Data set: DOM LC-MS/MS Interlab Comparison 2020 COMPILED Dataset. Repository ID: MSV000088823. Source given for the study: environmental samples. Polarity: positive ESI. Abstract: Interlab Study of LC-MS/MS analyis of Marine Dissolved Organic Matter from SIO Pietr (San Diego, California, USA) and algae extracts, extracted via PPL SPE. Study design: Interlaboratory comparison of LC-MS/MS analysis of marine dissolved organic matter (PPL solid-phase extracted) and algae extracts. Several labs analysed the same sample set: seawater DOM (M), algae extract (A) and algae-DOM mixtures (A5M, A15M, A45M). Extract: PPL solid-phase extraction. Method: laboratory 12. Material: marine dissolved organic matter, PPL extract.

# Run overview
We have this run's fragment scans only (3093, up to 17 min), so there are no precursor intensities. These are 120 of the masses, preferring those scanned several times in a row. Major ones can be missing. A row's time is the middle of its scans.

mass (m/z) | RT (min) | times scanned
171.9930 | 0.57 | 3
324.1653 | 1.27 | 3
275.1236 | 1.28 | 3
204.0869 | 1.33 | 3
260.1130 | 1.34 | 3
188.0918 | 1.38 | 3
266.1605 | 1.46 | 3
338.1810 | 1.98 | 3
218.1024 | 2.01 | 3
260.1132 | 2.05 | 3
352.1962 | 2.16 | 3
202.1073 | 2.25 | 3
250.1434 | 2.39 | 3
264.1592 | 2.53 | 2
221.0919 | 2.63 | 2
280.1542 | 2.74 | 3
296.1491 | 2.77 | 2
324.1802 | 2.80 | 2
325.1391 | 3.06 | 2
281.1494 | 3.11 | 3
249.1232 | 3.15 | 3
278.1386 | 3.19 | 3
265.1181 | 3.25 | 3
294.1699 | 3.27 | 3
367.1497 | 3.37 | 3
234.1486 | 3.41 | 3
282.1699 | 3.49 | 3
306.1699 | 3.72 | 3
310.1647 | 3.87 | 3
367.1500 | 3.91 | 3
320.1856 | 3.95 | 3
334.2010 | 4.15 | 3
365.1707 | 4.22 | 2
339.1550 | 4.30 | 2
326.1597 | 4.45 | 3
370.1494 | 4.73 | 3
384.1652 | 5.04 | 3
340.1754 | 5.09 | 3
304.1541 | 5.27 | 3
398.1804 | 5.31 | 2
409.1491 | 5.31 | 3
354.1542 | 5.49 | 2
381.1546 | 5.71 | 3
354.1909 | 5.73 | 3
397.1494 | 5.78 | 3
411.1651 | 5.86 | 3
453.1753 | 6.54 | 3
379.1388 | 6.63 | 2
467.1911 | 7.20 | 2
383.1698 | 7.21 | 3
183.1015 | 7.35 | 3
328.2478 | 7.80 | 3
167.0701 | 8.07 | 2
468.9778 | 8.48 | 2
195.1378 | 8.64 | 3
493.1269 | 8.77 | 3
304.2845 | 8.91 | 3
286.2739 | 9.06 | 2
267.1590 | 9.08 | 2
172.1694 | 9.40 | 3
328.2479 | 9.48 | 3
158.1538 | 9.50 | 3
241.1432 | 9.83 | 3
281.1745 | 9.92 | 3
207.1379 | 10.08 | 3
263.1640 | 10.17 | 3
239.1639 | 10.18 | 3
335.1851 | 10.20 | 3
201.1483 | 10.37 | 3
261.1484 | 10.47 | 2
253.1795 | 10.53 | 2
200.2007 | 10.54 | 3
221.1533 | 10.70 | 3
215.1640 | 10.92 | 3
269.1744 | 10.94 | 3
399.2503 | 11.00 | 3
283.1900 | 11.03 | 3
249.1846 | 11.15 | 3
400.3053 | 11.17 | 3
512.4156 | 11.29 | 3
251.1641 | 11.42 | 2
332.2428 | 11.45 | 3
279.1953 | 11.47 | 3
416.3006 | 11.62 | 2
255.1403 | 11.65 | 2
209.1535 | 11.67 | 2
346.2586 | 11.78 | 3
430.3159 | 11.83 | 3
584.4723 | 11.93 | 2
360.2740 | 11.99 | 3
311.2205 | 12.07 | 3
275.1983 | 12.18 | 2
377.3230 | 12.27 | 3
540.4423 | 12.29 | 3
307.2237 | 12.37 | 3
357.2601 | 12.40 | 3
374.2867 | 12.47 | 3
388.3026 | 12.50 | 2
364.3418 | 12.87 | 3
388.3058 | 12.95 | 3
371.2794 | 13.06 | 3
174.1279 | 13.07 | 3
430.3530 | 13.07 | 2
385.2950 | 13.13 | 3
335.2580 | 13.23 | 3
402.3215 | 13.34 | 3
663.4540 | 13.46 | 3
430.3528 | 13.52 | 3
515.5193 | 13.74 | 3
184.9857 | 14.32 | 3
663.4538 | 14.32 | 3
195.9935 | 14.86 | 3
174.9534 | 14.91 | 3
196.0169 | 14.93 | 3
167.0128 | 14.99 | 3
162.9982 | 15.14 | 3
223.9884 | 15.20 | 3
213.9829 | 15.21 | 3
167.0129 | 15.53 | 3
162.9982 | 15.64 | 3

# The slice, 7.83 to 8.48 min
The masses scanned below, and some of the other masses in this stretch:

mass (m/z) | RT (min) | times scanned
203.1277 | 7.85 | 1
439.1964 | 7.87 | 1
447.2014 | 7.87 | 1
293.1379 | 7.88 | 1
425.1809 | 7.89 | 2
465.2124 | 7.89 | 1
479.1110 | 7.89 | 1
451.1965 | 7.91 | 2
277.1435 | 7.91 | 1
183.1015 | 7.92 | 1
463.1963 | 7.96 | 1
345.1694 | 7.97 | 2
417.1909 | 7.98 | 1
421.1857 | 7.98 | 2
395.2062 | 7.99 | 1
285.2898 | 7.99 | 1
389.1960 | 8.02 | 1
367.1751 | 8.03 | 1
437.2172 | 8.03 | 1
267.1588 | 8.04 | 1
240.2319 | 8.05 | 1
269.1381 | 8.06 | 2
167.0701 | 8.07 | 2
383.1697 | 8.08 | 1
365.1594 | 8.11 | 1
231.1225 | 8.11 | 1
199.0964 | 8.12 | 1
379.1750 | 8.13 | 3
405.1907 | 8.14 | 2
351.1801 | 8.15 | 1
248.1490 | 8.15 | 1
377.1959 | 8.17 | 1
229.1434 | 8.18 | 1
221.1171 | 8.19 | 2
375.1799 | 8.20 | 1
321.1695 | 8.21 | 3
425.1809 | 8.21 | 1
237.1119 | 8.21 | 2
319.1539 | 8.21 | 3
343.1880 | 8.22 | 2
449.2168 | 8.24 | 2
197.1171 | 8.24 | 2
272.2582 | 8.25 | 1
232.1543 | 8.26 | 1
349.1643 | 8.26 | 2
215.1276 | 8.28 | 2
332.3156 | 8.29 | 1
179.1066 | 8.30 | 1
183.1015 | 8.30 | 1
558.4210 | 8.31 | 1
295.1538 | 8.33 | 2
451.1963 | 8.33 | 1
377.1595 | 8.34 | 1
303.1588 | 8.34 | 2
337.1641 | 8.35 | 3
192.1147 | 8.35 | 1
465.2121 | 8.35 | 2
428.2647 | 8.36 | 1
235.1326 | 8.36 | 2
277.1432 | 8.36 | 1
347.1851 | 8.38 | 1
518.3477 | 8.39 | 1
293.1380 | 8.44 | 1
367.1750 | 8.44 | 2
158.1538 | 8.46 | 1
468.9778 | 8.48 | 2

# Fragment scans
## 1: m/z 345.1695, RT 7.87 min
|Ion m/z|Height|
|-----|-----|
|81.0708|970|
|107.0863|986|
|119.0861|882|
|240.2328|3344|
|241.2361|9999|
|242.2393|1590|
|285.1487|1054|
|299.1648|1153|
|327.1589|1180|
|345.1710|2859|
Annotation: Likely formula C20H24O5 ([M+H]+, ion C20H25O5+).

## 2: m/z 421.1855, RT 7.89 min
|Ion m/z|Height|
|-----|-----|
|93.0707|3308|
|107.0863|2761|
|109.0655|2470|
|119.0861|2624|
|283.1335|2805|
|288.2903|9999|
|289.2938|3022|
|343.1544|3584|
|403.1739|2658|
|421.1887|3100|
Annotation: Likely formula C22H28O8 ([M+H]+, ion C22H29O8+). Estimated probability 0.92.
Fragment ions: 93.0707 C7H9+; 107.0863 C8H11+; 109.0655 C7H9O+; 119.0861 C9H11+; 283.1335 C18H19O3+ (C4H10O5 lost); 343.1544 C20H23O5+ (C2H6O3 lost); 421.1887 C22H29O8+ (precursor)

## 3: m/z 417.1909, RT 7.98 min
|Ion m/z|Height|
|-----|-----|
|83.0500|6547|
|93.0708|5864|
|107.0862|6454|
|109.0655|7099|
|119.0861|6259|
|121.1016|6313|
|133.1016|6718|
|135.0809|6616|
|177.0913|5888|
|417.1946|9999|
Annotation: Likely formula C23H28O7 ([M+H]+, ion C23H29O7+). Estimated probability 0.81.
Fragment ions: 83.0500 C5H7O+; 93.0708 C7H9+; 107.0862 C8H11+; 109.0655 C7H9O+; 119.0861 C9H11+; 177.0913 C11H13O2+; 417.1946 C23H29O7+ (precursor)

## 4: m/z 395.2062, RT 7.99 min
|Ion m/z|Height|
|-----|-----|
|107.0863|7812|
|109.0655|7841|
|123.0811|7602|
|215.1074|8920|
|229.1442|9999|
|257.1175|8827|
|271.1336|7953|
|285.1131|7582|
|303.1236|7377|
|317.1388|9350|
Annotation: The ion is C21H31O7+. Estimated probability 0.98.
Fragment ions: 107.0863 C8H11+; 109.0655 C7H9O+; 215.1074 C14H15O2+ (C7H16O5 lost); 229.1442 C12H21O4+ (C9H10O3 lost); 317.1388 C18H21O5+

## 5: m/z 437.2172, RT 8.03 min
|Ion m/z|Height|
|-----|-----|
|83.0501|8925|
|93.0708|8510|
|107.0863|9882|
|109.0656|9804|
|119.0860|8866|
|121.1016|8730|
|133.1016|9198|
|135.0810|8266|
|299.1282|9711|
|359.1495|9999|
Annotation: Likely formula C23H32O8 ([M+H]+, ion C23H33O8+). Estimated probability 0.90.
Fragment ions: 83.0501 C5H7O+; 93.0708 C7H9+; 107.0863 C8H11+; 109.0656 C7H9O+; 119.0860 C9H11+; 359.1495 C20H23O6+

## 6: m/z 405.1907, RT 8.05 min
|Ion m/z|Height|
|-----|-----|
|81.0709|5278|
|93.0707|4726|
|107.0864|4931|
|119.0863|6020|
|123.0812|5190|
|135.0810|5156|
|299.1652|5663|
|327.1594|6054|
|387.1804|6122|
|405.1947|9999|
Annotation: Likely formula C22H28O7 ([M+H]+, ion C22H29O7+). Estimated probability 0.83.
Fragment ions: 81.0709 C6H9+; 93.0707 C7H9+; 107.0864 C8H11+; 119.0863 C9H11+; 299.1652 C19H23O3+ (C3H6O4 lost); 327.1594 C20H23O4+ (C2H6O3 lost); 405.1947 C22H29O7+ (precursor)

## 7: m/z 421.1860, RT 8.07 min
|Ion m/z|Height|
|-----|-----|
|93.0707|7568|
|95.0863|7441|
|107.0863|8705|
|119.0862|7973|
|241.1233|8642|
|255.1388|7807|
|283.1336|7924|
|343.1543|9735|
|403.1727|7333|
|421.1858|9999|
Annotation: Likely formula C22H28O8 ([M+H]+, ion C22H29O8+). Estimated probability 0.85.
Fragment ions: 93.0707 C7H9+; 95.0863 C7H11+; 107.0863 C8H11+; 119.0862 C9H11+; 241.1233 C16H17O2+ (C6H12O6 lost); 255.1388 C17H19O2+ (C5H10O6 lost); 283.1336 C18H19O3+ (C4H10O5 lost); 343.1543 C20H23O5+ (C2H6O3 lost); 421.1858 C22H29O8+ (precursor)

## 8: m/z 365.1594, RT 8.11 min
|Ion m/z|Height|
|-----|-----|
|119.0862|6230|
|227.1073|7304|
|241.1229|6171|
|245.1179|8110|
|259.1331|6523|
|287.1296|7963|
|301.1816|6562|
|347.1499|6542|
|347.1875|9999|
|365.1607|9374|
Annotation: Likely formula C19H24O7 ([M+H]+, ion C19H25O7+). Estimated probability 0.72.
Fragment ions: 119.0862 C9H11+; 227.1073 C15H15O2+ (C4H10O5 lost); 241.1229 C16H17O2+ (C3H8O5 lost); 245.1179 C15H17O3+ (C4H8O4 lost); 259.1331 C16H19O3+ (C3H6O4 lost); 287.1296 C17H19O4+ (C2H6O3 lost); 347.1499 C19H23O6+ (H2O lost); 365.1607 C19H25O7+ (precursor)

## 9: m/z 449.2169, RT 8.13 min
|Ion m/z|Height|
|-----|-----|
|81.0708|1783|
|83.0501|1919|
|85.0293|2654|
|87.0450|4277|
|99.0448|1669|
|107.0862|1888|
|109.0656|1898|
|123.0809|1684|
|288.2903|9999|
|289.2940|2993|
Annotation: Likely formula C24H32O8 ([M+H]+, ion C24H33O8+). Estimated probability 0.85.
Fragment ions: 81.0708 C6H9+; 83.0501 C5H7O+; 85.0293 C4H5O2+; 87.0450 C4H7O2+; 99.0448 C5H7O2+; 107.0862 C8H11+; 109.0656 C7H9O+

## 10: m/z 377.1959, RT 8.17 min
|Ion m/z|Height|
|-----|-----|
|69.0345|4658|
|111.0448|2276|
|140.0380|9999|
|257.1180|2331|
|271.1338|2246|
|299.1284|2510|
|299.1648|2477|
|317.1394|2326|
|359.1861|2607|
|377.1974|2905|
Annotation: Likely formula C21H28O6 ([M+H]+, ion C21H29O6+). Estimated probability 0.71.
Fragment ions: 69.0345 C4H5O+; 111.0448 C6H7O2+; 257.1180 C16H17O3+ (C5H12O3 lost); 271.1338 C17H19O3+ (C4H10O3 lost); 299.1284 C18H19O4+; 299.1648 C19H23O3+ (C2H6O3 lost); 317.1394 C18H21O5+ (C3H8O lost); 359.1861 C21H27O5+ (H2O lost); 377.1974 C21H29O6+ (precursor)

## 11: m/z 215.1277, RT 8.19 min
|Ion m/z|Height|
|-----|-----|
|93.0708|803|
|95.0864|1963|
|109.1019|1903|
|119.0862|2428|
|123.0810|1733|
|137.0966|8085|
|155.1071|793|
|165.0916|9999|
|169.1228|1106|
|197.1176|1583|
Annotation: Likely formula C11H18O4 ([M+H]+, ion C11H19O4+). Estimated probability 0.99.
Fragment ions: 93.0708 C7H9+ (C4H10O4 lost); 95.0864 C7H11+ (C4H8O4 lost); 109.1019 C8H13+ (C3H6O4 lost); 119.0862 C9H11+; 137.0966 C9H13O+ (C2H6O3 lost); 155.1071 C9H15O2+ (C2H4O2 lost); 165.0916 C10H13O2+; 169.1228 C10H17O2+ (CH2O2 lost); 197.1176 C11H17O3+ (H2O lost)

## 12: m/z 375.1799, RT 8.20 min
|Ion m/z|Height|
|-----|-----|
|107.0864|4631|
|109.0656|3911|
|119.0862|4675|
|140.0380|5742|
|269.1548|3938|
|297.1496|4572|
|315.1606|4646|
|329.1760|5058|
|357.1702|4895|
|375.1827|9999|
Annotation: Likely formula C21H26O6 ([M+H]+, ion C21H27O6+). Estimated probability 0.71.
Fragment ions: 107.0864 C8H11+; 109.0656 C7H9O+; 119.0862 C9H11+; 269.1548 C18H21O2+ (C3H6O4 lost); 297.1496 C19H21O3+ (C2H6O3 lost); 315.1606 C19H23O4+ (C2H4O2 lost); 329.1760 C20H25O4+ (CH2O2 lost); 357.1702 C21H25O5+ (H2O lost); 375.1827 C21H27O6+ (precursor)

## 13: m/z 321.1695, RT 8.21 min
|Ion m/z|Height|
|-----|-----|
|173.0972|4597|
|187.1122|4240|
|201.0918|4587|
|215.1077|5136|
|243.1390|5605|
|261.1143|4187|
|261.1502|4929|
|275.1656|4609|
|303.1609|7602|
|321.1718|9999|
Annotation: Reads as calcium adduct ion (CaC15H30O3Na+). Estimated probability 0.54.

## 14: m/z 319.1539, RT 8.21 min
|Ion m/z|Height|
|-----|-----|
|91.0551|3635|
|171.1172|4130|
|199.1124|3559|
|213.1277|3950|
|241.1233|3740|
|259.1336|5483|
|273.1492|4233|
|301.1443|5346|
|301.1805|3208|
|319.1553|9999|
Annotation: The ion is C18H23O5+. Estimated probability 1.00.
Fragment ions: 91.0551 C7H7+; 171.1172 C13H15+ (C5H8O5 lost); 199.1124 C14H15O+ (C4H8O4 lost); 213.1277 C15H17O+ (C3H6O4 lost); 241.1233 C16H17O2+ (C2H6O3 lost); 259.1336 C16H19O3+ (C2H4O2 lost); 273.1492 C17H21O3+ (CH2O2 lost); 301.1443 C18H21O4+ (H2O lost); 319.1553 C18H23O5+ (precursor)

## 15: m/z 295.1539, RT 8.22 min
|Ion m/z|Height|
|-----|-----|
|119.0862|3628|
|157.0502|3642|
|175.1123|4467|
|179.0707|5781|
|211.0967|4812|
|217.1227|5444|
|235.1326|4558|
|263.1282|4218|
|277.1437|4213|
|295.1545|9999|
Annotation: Likely formula C16H22O5 ([M+H]+, ion C16H23O5+). Estimated probability 0.71.
Fragment ions: 119.0862 C9H11+ (C7H12O5 lost); 157.0502 C7H9O4+ (C9H14O lost); 175.1123 C12H15O+ (C4H8O4 lost); 179.0707 C10H11O3+ (C6H12O2 lost); 211.0967 C11H15O4+ (C5H8O lost); 217.1227 C14H17O2+ (C2H6O3 lost); 263.1282 C15H19O4+ (CH4O lost); 277.1437 C16H21O4+ (H2O lost); 295.1545 C16H23O5+ (precursor)

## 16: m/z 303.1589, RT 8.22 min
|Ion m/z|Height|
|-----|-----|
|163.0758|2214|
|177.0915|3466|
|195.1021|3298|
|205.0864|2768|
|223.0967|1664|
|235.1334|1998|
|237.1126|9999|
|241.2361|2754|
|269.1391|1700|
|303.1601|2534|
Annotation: Tentative composition C18H23O4+. Estimated probability 0.84.
Fragment ions: 163.0758 C10H11O2+ (C8H12O2 lost); 177.0915 C11H13O2+ (C7H10O2 lost); 195.1021 C11H15O3+ (C7H8O lost); 205.0864 C12H13O3+ (C6H10O lost); 223.0967 C12H15O4+ (C6H8 lost); 235.1334 C14H19O3+ (C4H4O lost); 237.1126 C13H17O4+ (C5H6 lost); 303.1601 C18H23O4+ (precursor)

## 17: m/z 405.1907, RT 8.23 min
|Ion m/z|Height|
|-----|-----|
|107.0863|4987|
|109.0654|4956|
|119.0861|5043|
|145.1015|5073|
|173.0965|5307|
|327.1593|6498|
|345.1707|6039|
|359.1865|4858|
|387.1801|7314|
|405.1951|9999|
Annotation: Likely formula C22H28O7 ([M+H]+, ion C22H29O7+). Estimated probability 0.71.
Fragment ions: 107.0863 C8H11+; 109.0654 C7H9O+; 119.0861 C9H11+; 173.0965 C12H13O+; 345.1707 C20H25O5+ (C2H4O2 lost); 359.1865 C21H27O5+ (CH2O2 lost); 405.1951 C22H29O7+ (precursor)

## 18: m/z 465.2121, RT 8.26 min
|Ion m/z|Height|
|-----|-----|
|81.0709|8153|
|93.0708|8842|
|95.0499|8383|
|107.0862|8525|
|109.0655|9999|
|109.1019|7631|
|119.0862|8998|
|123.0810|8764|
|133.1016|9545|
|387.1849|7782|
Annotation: Likely formula C24H32O9 ([M+H]+, ion C24H33O9+). Estimated probability 0.87.
Fragment ions: 81.0709 C6H9+; 93.0708 C7H9+; 95.0499 C6H7O+; 107.0862 C8H11+; 109.0655 C7H9O+; 109.1019 C8H13+; 119.0862 C9H11+

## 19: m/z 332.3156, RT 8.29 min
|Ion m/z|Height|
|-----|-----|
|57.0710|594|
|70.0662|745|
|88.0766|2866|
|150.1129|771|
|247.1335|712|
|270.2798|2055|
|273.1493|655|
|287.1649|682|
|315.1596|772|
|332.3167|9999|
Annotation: Tentative composition C19H42NO3+.

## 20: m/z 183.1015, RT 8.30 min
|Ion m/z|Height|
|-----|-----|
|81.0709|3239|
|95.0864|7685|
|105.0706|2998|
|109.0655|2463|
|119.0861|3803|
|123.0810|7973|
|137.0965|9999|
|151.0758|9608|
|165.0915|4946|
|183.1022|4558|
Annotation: The ion is C10H15O3+. Estimated probability 1.00.
Fragment ions: 81.0709 C6H9+ (C4H6O3 lost); 95.0864 C7H11+ (C3H4O3 lost); 105.0706 C8H9+ (C2H6O3 lost); 109.0655 C7H9O+ (C3H6O2 lost); 119.0861 C9H11+ (CH2O2 + H2O lost); 137.0965 C9H13O+ (CH2O2 lost); 151.0758 C9H11O2+ (CH4O lost); 165.0915 C10H13O2+ (H2O lost); 183.1022 C10H15O3+ (precursor)

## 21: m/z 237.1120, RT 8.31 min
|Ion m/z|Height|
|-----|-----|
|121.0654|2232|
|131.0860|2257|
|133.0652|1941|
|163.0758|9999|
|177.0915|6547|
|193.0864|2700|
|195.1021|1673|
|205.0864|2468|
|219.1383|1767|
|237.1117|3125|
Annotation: The ion is C13H17O4+. Estimated probability 1.00.
Fragment ions: 121.0654 C8H9O+ (C5H8O3 lost); 131.0860 C10H11+ (C3H6O4 lost); 133.0652 C9H9O+ (C4H8O3 lost); 163.0758 C10H11O2+ (C3H6O2 lost); 177.0915 C11H13O2+ (C2H4O2 lost); 193.0864 C11H13O3+ (C2H4O lost); 195.1021 C11H15O3+ (C2H2O lost); 205.0864 C12H13O3+ (CH4O lost); 237.1117 C13H17O4+ (precursor)

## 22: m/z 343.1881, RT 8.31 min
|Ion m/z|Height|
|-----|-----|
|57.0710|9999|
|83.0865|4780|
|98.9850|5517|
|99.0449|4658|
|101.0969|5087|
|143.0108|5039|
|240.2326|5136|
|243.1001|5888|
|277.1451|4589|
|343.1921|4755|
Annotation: Tentatively bis(2-butoxyethyl) 2-hydroxyethyl phosphate, CCCCOCCOP(=O)(OCCO)OCCOCCCC or a related isomer (C14H31O7P, [M+H]+). Estimated probability 0.51.
Fragment ions: 57.0710 C4H9+; 83.0865 C6H11+; 98.9850 H4O4P+; 99.0449 C5H7O2+; 101.0969 C6H13O+; 143.0108 C2H8O5P+; 243.1001 C8H20O6P+ (C6H12O lost); 343.1921 C14H32O7P+ (precursor)
Ranked candidates for C14H31O7P [M+H]+: bis(2-butoxyethyl) 2-hydroxyethyl phosphate, CCCCOCCOP(=O)(OCCO)OCCOCCCC, p=0.34; other, p=0.66

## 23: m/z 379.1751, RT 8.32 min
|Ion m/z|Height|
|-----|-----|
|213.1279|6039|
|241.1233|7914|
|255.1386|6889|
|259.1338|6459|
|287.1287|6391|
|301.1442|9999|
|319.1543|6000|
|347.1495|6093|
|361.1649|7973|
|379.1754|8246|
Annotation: Likely formula C20H26O7 ([M+H]+, ion C20H27O7+). Estimated probability 0.87.
Fragment ions: 213.1279 C15H17O+ (C5H10O6 lost); 241.1233 C16H17O2+ (C4H10O5 lost); 255.1386 C17H19O2+ (C3H8O5 lost); 259.1338 C16H19O3+ (C4H8O4 lost); 287.1287 C17H19O4+ (C3H8O3 lost); 301.1442 C18H21O4+ (C2H6O3 lost); 319.1543 C18H23O5+ (C2H4O2 lost); 347.1495 C19H23O6+ (CH4O lost); 361.1649 C20H25O6+ (H2O lost); 379.1754 C20H27O7+ (precursor)

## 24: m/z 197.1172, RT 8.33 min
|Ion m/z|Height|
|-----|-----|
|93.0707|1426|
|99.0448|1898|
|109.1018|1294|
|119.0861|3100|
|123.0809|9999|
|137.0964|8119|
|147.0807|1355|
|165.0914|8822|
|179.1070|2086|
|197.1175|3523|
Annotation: The ion is C11H17O3+. Estimated probability 1.00.
Fragment ions: 93.0707 C7H9+ (C4H8O3 lost); 99.0448 C5H7O2+ (C6H10O lost); 109.1018 C8H13+ (C3H4O3 lost); 119.0861 C9H11+ (C2H6O3 lost); 137.0964 C9H13O+ (C2H4O2 lost); 147.0807 C10H11O+; 165.0914 C10H13O2+ (CH4O lost); 179.1070 C11H15O2+ (H2O lost); 197.1175 C11H17O3+ (precursor)

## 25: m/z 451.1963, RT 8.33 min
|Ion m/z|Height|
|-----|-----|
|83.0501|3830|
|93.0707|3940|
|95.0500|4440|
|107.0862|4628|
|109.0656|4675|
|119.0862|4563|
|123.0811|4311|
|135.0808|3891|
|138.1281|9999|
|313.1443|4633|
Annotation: Likely formula C23H30O9 ([M+H]+, ion C23H31O9+). Estimated probability 0.84.
Fragment ions: 83.0501 C5H7O+; 93.0707 C7H9+; 95.0500 C6H7O+; 107.0862 C8H11+; 109.0656 C7H9O+; 119.0862 C9H11+; 313.1443 C19H21O4+ (C4H10O5 lost)

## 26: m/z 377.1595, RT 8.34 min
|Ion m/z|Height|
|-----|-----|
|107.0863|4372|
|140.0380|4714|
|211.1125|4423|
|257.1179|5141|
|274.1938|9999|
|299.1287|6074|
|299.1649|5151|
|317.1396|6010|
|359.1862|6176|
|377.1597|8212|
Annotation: The ion is C20H25O7+. Estimated probability 0.98.
Fragment ions: 107.0863 C8H11+; 211.1125 C15H15O+ (C5H10O6 lost); 257.1179 C16H17O3+ (C4H8O4 lost); 299.1287 C18H19O4+ (C2H6O3 lost); 299.1649 C19H23O3+ (CH2O4 lost); 317.1396 C18H21O5+ (C2H4O2 lost); 377.1597 C20H25O7+ (precursor)

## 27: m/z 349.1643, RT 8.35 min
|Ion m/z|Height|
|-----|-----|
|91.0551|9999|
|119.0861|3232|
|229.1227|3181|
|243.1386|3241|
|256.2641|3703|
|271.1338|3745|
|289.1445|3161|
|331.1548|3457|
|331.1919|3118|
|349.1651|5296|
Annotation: The ion is C19H25O6+. Estimated probability 1.00.
Fragment ions: 91.0551 C7H7+; 119.0861 C9H11+; 229.1227 C15H17O2+ (C4H8O4 lost); 243.1386 C16H19O2+ (C3H6O4 lost); 271.1338 C17H19O3+ (C2H6O3 lost); 289.1445 C17H21O4+ (C2H4O2 lost); 331.1548 C19H23O5+ (H2O lost); 349.1651 C19H25O6+ (precursor)

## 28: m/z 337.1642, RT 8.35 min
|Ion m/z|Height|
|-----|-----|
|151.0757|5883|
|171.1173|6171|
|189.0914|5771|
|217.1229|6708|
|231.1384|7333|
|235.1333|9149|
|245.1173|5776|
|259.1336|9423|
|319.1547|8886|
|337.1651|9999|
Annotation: The ion is C18H25O6+. Estimated probability 1.00.
Fragment ions: 151.0757 C9H11O2+ (C9H14O4 lost); 171.1173 C13H15+ (C5H10O6 lost); 189.0914 C12H13O2+ (C6H12O4 lost); 217.1229 C14H17O2+ (C4H8O4 lost); 231.1384 C15H19O2+ (C3H6O4 lost); 235.1333 C14H19O3+ (C4H6O3 lost); 259.1336 C16H19O3+ (C2H6O3 lost); 319.1547 C18H23O5+ (H2O lost); 337.1651 C18H25O6+ (precursor)

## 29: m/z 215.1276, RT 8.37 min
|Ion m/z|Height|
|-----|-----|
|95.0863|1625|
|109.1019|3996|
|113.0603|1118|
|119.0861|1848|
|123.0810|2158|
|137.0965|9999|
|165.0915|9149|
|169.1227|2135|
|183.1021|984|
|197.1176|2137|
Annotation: Likely formula C11H18O4 ([M+H]+, ion C11H19O4+). Estimated probability 0.98.
Fragment ions: 95.0863 C7H11+ (C4H8O4 lost); 109.1019 C8H13+ (C3H6O4 lost); 113.0603 C6H9O2+ (C5H10O2 lost); 119.0861 C9H11+; 137.0965 C9H13O+ (C2H6O3 lost); 165.0915 C10H13O2+; 169.1227 C10H17O2+ (CH2O2 lost); 183.1021 C10H15O3+ (CH4O lost); 197.1176 C11H17O3+ (H2O lost)

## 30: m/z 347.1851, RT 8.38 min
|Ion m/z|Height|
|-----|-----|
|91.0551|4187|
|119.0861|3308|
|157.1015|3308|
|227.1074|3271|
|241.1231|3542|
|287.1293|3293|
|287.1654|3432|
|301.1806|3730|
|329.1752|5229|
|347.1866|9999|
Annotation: The ion is C20H27O5+. Estimated probability 0.99.
Fragment ions: 91.0551 C7H7+; 119.0861 C9H11+; 157.1015 C12H13+ (C8H14O5 lost); 227.1074 C15H15O2+ (C5H12O3 lost); 241.1231 C16H17O2+ (C4H10O3 lost); 287.1293 C17H19O4+ (C3H8O lost); 287.1654 C18H23O3+ (C2H4O2 lost); 301.1806 C19H25O3+ (CH2O2 lost); 329.1752 C20H25O4+ (H2O lost); 347.1866 C20H27O5+ (precursor)

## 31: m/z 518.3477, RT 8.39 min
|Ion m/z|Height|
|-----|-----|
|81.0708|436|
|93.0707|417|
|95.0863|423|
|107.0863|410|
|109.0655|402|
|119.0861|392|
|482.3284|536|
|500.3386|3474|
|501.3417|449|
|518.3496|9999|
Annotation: The ion is C30H48NO6+. Estimated probability 0.97.
Fragment ions: 81.0708 C6H9+; 93.0707 C7H9+; 95.0863 C7H11+; 107.0863 C8H11+; 109.0655 C7H9O+; 119.0861 C9H11+; 482.3284 C30H44NO4+ (2 H2O lost); 500.3386 C30H46NO5+ (H2O lost); 518.3496 C30H48NO6+ (precursor)

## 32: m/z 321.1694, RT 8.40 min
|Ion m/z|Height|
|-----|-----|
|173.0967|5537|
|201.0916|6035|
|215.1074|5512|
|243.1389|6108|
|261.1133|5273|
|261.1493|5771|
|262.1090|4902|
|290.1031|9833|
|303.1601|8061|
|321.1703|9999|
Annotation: Likely formula C18H24O5 ([M+H]+, ion C18H25O5+). Estimated probability 0.83.
Fragment ions: 173.0967 C12H13O+ (C6H12O4 lost); 201.0916 C13H13O2+ (C5H12O3 lost); 215.1074 C14H15O2+ (C4H10O3 lost); 243.1389 C16H19O2+ (C2H6O3 lost); 261.1133 C15H17O4+ (C3H8O lost); 261.1493 C16H21O3+ (C2H4O2 lost); 303.1601 C18H23O4+ (H2O lost); 321.1703 C18H25O5+ (precursor)
Ranked candidates for C18H24O5 [M+H]+: CC(=O)OC1C=C(C)CCC2OC2(C)CC2OC(=O)C3(CC3)C12, p=0.15; other, p=0.85

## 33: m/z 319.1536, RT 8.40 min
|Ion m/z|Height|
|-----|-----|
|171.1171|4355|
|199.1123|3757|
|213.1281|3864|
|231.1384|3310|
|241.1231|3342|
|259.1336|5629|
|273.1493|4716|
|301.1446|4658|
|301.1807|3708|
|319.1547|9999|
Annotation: The ion is C18H23O5+. Estimated probability 1.00.
Fragment ions: 171.1171 C13H15+ (C5H8O5 lost); 199.1123 C14H15O+ (C4H8O4 lost); 213.1281 C15H17O+ (C3H6O4 lost); 231.1384 C15H19O2+ (C3H4O3 lost); 241.1231 C16H17O2+ (C2H6O3 lost); 259.1336 C16H19O3+ (C2H4O2 lost); 273.1493 C17H21O3+ (CH2O2 lost); 301.1446 C18H21O4+ (H2O lost); 319.1547 C18H23O5+ (precursor)

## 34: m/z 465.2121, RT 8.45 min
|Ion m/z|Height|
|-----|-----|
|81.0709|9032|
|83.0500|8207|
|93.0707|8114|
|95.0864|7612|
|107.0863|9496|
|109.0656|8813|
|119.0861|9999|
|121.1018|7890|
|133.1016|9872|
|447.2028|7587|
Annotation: Likely formula C24H32O9 ([M+H]+, ion C24H33O9+). Estimated probability 0.86.
Fragment ions: 81.0709 C6H9+; 83.0500 C5H7O+; 93.0707 C7H9+; 95.0864 C7H11+; 107.0863 C8H11+; 109.0656 C7H9O+; 119.0861 C9H11+; 447.2028 C24H31O8+ (H2O lost)

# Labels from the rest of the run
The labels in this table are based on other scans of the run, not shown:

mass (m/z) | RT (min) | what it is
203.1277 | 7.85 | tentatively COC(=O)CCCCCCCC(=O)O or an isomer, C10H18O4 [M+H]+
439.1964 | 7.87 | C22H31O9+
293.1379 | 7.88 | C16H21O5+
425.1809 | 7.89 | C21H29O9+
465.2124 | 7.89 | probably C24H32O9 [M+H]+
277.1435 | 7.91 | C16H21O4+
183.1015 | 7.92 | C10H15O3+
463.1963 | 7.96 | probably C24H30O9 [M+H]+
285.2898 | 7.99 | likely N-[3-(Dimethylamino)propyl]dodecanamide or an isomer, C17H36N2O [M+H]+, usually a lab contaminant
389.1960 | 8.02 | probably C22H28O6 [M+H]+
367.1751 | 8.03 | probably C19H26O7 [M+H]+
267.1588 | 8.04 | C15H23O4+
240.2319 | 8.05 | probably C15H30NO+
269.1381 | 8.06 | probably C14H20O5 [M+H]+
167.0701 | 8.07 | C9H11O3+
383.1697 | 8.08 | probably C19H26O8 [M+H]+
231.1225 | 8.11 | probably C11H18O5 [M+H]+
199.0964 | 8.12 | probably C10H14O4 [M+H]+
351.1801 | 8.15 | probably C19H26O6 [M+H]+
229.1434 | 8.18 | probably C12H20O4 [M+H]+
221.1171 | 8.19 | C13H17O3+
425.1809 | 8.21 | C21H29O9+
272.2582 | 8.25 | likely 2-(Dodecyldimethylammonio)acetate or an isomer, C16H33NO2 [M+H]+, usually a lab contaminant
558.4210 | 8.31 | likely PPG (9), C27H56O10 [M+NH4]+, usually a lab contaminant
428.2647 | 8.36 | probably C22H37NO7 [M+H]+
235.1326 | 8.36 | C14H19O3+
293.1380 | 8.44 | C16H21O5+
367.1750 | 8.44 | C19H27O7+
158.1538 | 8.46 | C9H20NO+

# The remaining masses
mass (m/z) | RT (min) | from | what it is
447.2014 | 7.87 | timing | probably [M+H-H2O]+ of the molecule that gives 465.2124 (C24H32O9)
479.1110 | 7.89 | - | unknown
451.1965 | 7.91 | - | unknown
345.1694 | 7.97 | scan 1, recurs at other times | probably C20H24O5 [M+H]+ (perhaps background, or a peak's tail)
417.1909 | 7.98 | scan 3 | probably C23H28O7 [M+H]+
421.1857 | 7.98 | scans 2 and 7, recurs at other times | probably C22H28O8 [M+H]+ (perhaps background, or a peak's tail)
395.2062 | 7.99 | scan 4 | C21H31O7+
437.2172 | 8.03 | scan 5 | probably C23H32O8 [M+H]+
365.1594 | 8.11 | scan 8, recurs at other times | probably C19H24O7 [M+H]+ (perhaps background, or a peak's tail)
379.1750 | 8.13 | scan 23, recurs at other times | probably C20H26O7 [M+H]+ (perhaps background, or a peak's tail)
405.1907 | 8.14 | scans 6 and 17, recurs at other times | probably C22H28O7 [M+H]+ (perhaps background, or a peak's tail)
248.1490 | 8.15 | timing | probably [M+NH4]+ of the molecule that gives 231.1225 (C11H18O5)
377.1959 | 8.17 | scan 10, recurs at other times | probably C21H28O6 [M+H]+ (perhaps background, or a peak's tail)
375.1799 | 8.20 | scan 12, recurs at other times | probably C21H26O6 [M+H]+ (perhaps background, or a peak's tail)
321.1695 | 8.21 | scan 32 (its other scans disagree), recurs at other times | probably C18H24O5 [M+H]+ (perhaps background, or a peak's tail)
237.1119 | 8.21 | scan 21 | C13H17O4+
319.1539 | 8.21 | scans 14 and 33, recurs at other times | C18H23O5+ (perhaps background, or a peak's tail)
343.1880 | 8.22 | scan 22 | tentatively bis(2-butoxyethyl) 2-hydroxyethyl phosphate or an isomer, C14H31O7P [M+H]+, usually a lab contaminant
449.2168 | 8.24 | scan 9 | probably C24H32O8 [M+H]+
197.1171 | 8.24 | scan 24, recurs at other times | C11H17O3+ (perhaps background, or a peak's tail)
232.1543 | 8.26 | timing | probably [M+NH4]+ of the molecule that gives 215.1276 (C11H18O4)
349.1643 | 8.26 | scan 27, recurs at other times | C19H25O6+ (perhaps background, or a peak's tail)
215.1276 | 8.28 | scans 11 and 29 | probably C11H18O4 [M+H]+
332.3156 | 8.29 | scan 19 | tentatively C19H42NO3+
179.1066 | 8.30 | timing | probably [M+H-2H2O]+ of the molecule that gives 215.1276 (C11H18O4)
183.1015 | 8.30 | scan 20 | C10H15O3+
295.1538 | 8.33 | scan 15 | probably C16H22O5 [M+H]+
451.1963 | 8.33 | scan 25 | probably C23H30O9 [M+H]+
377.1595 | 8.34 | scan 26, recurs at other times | C20H25O7+ (perhaps background, or a peak's tail)
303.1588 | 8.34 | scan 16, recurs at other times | tentatively C18H23O4+ (perhaps background, or a peak's tail)
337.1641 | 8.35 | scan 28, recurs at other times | C18H25O6+ (perhaps background, or a peak's tail)
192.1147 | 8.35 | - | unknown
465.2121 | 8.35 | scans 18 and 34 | probably C24H32O9 [M+H]+
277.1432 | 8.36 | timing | probably [M+H-H2O]+ of the molecule that gives 295.1538 (C16H22O5)
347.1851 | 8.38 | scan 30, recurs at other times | C20H27O5+ (perhaps background, or a peak's tail)
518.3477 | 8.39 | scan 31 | C30H48NO6+
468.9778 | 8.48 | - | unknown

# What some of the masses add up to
- At 7.89 min, 2 masses probably come from one molecule, C24H32O9: 465.2124 [M+H]+ and 447.2014 [M+H-H2O]+.
- At 8.11 min, 2 masses probably come from one molecule, C11H18O5: 231.1225 [M+H]+ and 248.1490 [M+NH4]+.
- At 8.28 min, 3 masses probably come from one molecule, C11H18O4: 215.1276 [M+H]+, 232.1543 [M+NH4]+ and 179.1066 [M+H-2H2O]+.
- At 8.33 min, 2 masses probably come from one molecule, C16H22O5: 295.1538 [M+H]+ and 277.1432 [M+H-H2O]+.